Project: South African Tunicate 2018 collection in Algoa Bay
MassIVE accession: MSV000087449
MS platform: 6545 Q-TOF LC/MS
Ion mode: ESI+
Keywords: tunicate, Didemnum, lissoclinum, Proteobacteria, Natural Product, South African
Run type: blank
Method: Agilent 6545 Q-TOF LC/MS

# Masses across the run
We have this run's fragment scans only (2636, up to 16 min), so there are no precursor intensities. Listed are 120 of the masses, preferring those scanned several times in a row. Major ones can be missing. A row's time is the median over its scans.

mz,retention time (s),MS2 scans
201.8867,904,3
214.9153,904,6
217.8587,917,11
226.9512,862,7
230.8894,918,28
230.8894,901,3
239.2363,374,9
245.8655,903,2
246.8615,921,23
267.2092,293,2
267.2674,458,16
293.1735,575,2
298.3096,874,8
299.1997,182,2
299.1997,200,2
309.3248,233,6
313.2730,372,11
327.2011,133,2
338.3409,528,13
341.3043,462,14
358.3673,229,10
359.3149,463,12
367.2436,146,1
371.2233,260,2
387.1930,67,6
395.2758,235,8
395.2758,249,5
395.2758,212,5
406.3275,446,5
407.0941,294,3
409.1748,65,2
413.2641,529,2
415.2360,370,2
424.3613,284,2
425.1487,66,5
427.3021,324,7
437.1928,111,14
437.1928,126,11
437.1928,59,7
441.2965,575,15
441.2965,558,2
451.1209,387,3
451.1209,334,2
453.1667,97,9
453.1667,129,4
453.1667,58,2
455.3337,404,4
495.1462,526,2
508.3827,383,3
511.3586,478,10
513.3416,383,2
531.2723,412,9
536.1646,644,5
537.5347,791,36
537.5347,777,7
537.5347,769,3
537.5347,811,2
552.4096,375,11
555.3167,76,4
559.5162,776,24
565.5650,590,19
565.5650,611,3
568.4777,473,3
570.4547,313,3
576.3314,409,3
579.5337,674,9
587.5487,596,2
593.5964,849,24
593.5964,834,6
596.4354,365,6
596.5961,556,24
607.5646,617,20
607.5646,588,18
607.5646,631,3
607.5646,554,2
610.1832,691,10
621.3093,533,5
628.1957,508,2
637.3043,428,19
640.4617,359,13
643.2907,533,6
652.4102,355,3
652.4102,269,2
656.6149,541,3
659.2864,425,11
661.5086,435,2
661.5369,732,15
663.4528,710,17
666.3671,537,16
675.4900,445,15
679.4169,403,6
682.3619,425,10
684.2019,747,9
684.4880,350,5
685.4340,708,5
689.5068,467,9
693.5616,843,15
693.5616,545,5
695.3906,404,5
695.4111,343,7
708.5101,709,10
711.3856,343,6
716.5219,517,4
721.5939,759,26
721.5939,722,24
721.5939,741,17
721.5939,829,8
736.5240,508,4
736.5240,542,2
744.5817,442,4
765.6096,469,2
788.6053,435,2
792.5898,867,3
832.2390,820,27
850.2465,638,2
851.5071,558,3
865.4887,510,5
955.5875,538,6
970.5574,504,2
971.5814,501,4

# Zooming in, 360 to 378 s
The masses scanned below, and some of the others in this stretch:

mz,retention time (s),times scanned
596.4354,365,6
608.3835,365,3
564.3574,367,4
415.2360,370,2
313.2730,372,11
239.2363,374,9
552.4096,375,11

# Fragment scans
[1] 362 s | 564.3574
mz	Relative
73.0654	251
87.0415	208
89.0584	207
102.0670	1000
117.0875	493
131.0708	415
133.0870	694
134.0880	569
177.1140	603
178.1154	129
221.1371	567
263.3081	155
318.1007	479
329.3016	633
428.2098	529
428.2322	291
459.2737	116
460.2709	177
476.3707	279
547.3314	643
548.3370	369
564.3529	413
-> Best ion formula, uncertain: C24H54NO13+.

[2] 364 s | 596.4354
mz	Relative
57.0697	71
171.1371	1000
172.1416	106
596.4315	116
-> Ion C30H62NO10+, likely [M+NH4]+ of C30H58O10; structure open. Confidence 0.92.
Chance of each structure for C30H58O10 [M+NH4]+: CCCCC(CC)C(=O)OCCOCCOCCOCCOCCOCCOCCOC(=O)C(CC)CCCC: 31%; not listed: 69%
Peak formulas, by exact mass: 596.4315 C30H62NO10+ (precursor); 171.1371 C10H19O2+; 57.0697 C4H9+

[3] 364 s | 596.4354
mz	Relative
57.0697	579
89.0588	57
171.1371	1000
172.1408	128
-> Ion C30H62NO10+, likely [M+NH4]+ of C30H58O10; structure open. Confidence 0.95.
Chance of each structure for C30H58O10 [M+NH4]+: CCCCC(CC)C(=O)OCCOCCOCCOCCOCCOCCOCCOC(=O)C(CC)CCCC: 31%; not listed: 69%
Peak formulas, by exact mass: 171.1371 C10H19O2+; 89.0588 C4H9O2+; 57.0697 C4H9+

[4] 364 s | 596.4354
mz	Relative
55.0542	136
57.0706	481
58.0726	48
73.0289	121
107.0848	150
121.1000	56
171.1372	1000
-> Ion C30H62NO10+, likely [M+NH4]+ of C30H58O10; structure open. Confidence 0.92.
Chance of each structure for C30H58O10 [M+NH4]+: CCCCC(CC)C(=O)OCCOCCOCCOCCOCCOCCOCCOC(=O)C(CC)CCCC: 31%; not listed: 69%
Peak formulas, by exact mass: 171.1372 C10H19O2+; 107.0848 C8H11+; 73.0289 C3H5O2+; 57.0706 C4H9+; 55.0542 C4H7+

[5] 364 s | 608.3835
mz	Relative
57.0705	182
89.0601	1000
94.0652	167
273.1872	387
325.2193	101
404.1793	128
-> [M+NH4]+ of C26H54O14, probably HO-PEG13-OH, OCCOCCOCCOCCOCCOCCOCCOCCOCCOCCOCCOCCOCCO. A better scan would help confirm this. Confidence 0.81.
Chance of each structure for C26H54O14 [M+NH4]+: HO-PEG13-OH, OCCOCCOCCOCCOCCOCCOCCOCCOCCOCCOCCOCCOCCO: 81%; not listed: 19%
Peak formulas, by exact mass: 89.0601 C4H9O2+; 57.0705 C4H9+

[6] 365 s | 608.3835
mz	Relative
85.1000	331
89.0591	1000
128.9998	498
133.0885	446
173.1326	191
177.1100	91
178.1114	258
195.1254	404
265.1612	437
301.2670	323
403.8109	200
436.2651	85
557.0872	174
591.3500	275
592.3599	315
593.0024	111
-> Best ion formula, uncertain: C26H58NO14+.

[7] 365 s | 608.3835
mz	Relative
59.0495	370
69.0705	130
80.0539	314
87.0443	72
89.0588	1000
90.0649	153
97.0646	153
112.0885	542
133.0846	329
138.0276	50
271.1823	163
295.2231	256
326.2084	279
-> [M+NH4]+ of C26H54O14, probably HO-PEG13-OH, OCCOCCOCCOCCOCCOCCOCCOCCOCCOCCOCCOCCOCCO. Confidence 0.87.
Chance of each structure for C26H54O14 [M+NH4]+: HO-PEG13-OH, OCCOCCOCCOCCOCCOCCOCCOCCOCCOCCOCCOCCOCCO: 87%; not listed: 13%
Peak formulas, by exact mass: 326.2084 C18H30O5+•; 97.0646 C6H9O+; 89.0588 C4H9O2+; 87.0443 C4H7O2+; 69.0705 C5H9+; 59.0495 C3H7O+

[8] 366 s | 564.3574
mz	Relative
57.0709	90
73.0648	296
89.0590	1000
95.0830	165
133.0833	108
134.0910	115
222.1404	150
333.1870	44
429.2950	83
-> [M+NH4]+ of C24H50O13, probably dodecaethylene glycol, OCCOCCOCCOCCOCCOCCOCCOCCOCCOCCOCCOCCO. Confidence 0.75.
Chance of each structure for C24H50O13 [M+NH4]+: dodecaethylene glycol, OCCOCCOCCOCCOCCOCCOCCOCCOCCOCCOCCOCCO: 75%; not listed: 25%
Peak formulas, by exact mass: 222.1404 C17H18+•; 89.0590 C4H9O2+; 73.0648 C4H9O+

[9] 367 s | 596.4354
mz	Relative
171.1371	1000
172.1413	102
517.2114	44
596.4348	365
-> Ion C30H62NO10+, likely [M+NH4]+ of C30H58O10; structure open. A better scan would help confirm this. Confidence 0.90.
Chance of each structure for C30H58O10 [M+NH4]+: CCCCCCCC(=O)OCCOCCOCCOCCOCCOCCOCCOC(=O)CCCCCCC: 42%; CCCCCCCCCC(=O)OCCOCCOCCOCCOCCOCCOCCOC(=O)CCCCC: 18%; CCCCCCCC(=O)OCCOCCOCCOCCOCCOCCOCCOC(=O)C(CC)CCCC: 3%; not listed: 37%
Peak formulas, by exact mass: 596.4348 C30H62NO10+ (precursor); 171.1371 C10H19O2+

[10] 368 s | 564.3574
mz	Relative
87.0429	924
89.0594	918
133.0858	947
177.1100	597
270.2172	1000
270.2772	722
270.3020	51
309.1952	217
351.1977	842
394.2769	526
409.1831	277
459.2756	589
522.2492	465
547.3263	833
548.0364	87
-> Best ion formula, uncertain: C24H54NO13+.

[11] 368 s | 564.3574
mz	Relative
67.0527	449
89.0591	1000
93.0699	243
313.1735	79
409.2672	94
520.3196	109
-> [M+NH4]+ of C24H50O13, probably dodecaethylene glycol, OCCOCCOCCOCCOCCOCCOCCOCCOCCOCCOCCOCCO. Confidence 0.71.
Chance of each structure for C24H50O13 [M+NH4]+: dodecaethylene glycol, OCCOCCOCCOCCOCCOCCOCCOCCOCCOCCOCCOCCO: 71%; not listed: 29%
Peak formulas, by exact mass: 93.0699 C7H9+; 89.0591 C4H9O2+

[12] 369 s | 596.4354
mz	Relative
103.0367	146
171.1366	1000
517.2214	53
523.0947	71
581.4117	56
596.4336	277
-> Ion formula C30H62NO10+; adduct and structure open. A better scan would help confirm this.

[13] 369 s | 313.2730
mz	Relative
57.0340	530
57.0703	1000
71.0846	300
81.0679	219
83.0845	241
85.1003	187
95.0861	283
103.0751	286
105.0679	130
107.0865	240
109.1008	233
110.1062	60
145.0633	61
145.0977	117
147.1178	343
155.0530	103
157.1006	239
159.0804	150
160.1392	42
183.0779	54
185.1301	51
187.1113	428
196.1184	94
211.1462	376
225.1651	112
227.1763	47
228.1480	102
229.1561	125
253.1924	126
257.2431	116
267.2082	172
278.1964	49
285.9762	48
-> Ion formula C19H37O3+; adduct and structure open.

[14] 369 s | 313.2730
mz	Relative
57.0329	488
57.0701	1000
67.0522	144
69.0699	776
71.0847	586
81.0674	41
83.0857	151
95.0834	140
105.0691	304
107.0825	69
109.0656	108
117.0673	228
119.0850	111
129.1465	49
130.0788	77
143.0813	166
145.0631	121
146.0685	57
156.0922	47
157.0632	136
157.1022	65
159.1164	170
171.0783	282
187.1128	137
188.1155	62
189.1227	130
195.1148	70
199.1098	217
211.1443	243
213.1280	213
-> Ion formula C19H37O3+; adduct and structure open. Confidence 0.99.
Peak formulas, by exact mass: 159.1164 C12H15+; 119.0850 C9H11+; 109.0656 C7H9O+; 105.0691 C8H9+; 83.0857 C6H11+; 71.0847 C5H11+; 69.0699 C5H9+; 57.0701 C4H9+; 57.0329 C3H5O+

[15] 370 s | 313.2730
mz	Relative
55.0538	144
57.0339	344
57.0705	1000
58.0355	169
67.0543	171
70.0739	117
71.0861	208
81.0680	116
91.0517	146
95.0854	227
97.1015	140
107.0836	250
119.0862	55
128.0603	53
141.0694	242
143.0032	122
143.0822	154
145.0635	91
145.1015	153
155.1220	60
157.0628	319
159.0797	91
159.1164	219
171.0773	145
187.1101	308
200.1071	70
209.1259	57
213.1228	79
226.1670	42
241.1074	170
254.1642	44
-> Ion formula C19H37O3+; adduct and structure open. Confidence 0.98.
Peak formulas, by exact mass: 159.1164 C12H15+; 145.1015 C11H13+; 119.0862 C9H11+; 97.1015 C7H13+; 95.0854 C7H11+; 71.0861 C5H11+; 67.0543 C5H7+; 57.0705 C4H9+; 57.0339 C3H5O+; 55.0538 C4H7+

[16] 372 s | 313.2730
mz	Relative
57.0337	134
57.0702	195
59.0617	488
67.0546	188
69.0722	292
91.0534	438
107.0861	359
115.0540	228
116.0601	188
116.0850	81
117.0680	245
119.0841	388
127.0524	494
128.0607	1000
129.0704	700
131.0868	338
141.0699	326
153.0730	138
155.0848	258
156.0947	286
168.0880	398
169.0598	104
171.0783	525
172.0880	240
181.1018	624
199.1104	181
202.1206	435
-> Ion formula C19H37O3+; adduct and structure open. A better scan would help confirm this.

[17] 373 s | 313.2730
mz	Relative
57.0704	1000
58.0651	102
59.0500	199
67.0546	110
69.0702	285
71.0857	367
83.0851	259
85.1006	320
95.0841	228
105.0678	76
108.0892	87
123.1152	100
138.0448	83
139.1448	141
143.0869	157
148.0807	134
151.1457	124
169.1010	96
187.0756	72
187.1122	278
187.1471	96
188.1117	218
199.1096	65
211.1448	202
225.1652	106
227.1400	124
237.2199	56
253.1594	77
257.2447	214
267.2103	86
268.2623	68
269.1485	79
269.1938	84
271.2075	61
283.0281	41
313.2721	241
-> Ion formula C19H37O3+; adduct and structure open. Confidence 0.98.
Peak formulas, by exact mass: 313.2721 C19H37O3+ (precursor); 237.2199 C16H29O+ (loss of C3H8O2); 85.1006 C6H13+; 83.0851 C6H11+; 71.0857 C5H11+; 69.0702 C5H9+; 67.0546 C5H7+; 59.0500 C3H7O+; 57.0704 C4H9+

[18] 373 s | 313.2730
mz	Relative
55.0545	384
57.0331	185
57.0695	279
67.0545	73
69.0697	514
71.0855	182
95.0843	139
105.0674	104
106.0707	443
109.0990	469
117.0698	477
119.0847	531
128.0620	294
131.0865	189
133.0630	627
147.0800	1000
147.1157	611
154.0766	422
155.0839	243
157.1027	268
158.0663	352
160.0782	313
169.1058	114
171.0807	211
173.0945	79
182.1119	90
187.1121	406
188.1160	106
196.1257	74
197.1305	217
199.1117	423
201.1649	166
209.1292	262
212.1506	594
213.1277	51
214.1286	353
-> Best ion formula, uncertain: C19H37O3+.

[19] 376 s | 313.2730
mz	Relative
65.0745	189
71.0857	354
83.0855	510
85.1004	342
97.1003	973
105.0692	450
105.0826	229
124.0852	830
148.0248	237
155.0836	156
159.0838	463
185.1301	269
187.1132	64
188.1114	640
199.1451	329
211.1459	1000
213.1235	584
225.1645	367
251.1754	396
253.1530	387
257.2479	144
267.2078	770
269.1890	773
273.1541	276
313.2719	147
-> Ion formula C19H37O3+; adduct and structure open. A better scan would help confirm this. Some main peaks are unassigned, so the spectrum may be mixed.

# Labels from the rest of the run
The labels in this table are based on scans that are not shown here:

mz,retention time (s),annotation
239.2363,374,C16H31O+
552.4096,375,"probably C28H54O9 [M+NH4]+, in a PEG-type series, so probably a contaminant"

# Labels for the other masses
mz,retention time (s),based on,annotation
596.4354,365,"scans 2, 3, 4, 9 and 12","probably C30H58O10 [M+NH4]+, in a PEG-type series, so probably a contaminant"
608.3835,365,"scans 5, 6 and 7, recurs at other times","likely HO-PEG13-OH, C26H54O14 [M+NH4]+, usually a lab contaminant (perhaps background, or a peak's tail)"
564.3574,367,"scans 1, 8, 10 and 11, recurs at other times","likely dodecaethylene glycol, C24H50O13 [M+NH4]+, usually a lab contaminant (perhaps background, or a peak's tail)"
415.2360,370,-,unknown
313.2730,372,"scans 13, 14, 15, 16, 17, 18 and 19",probably C19H37O3+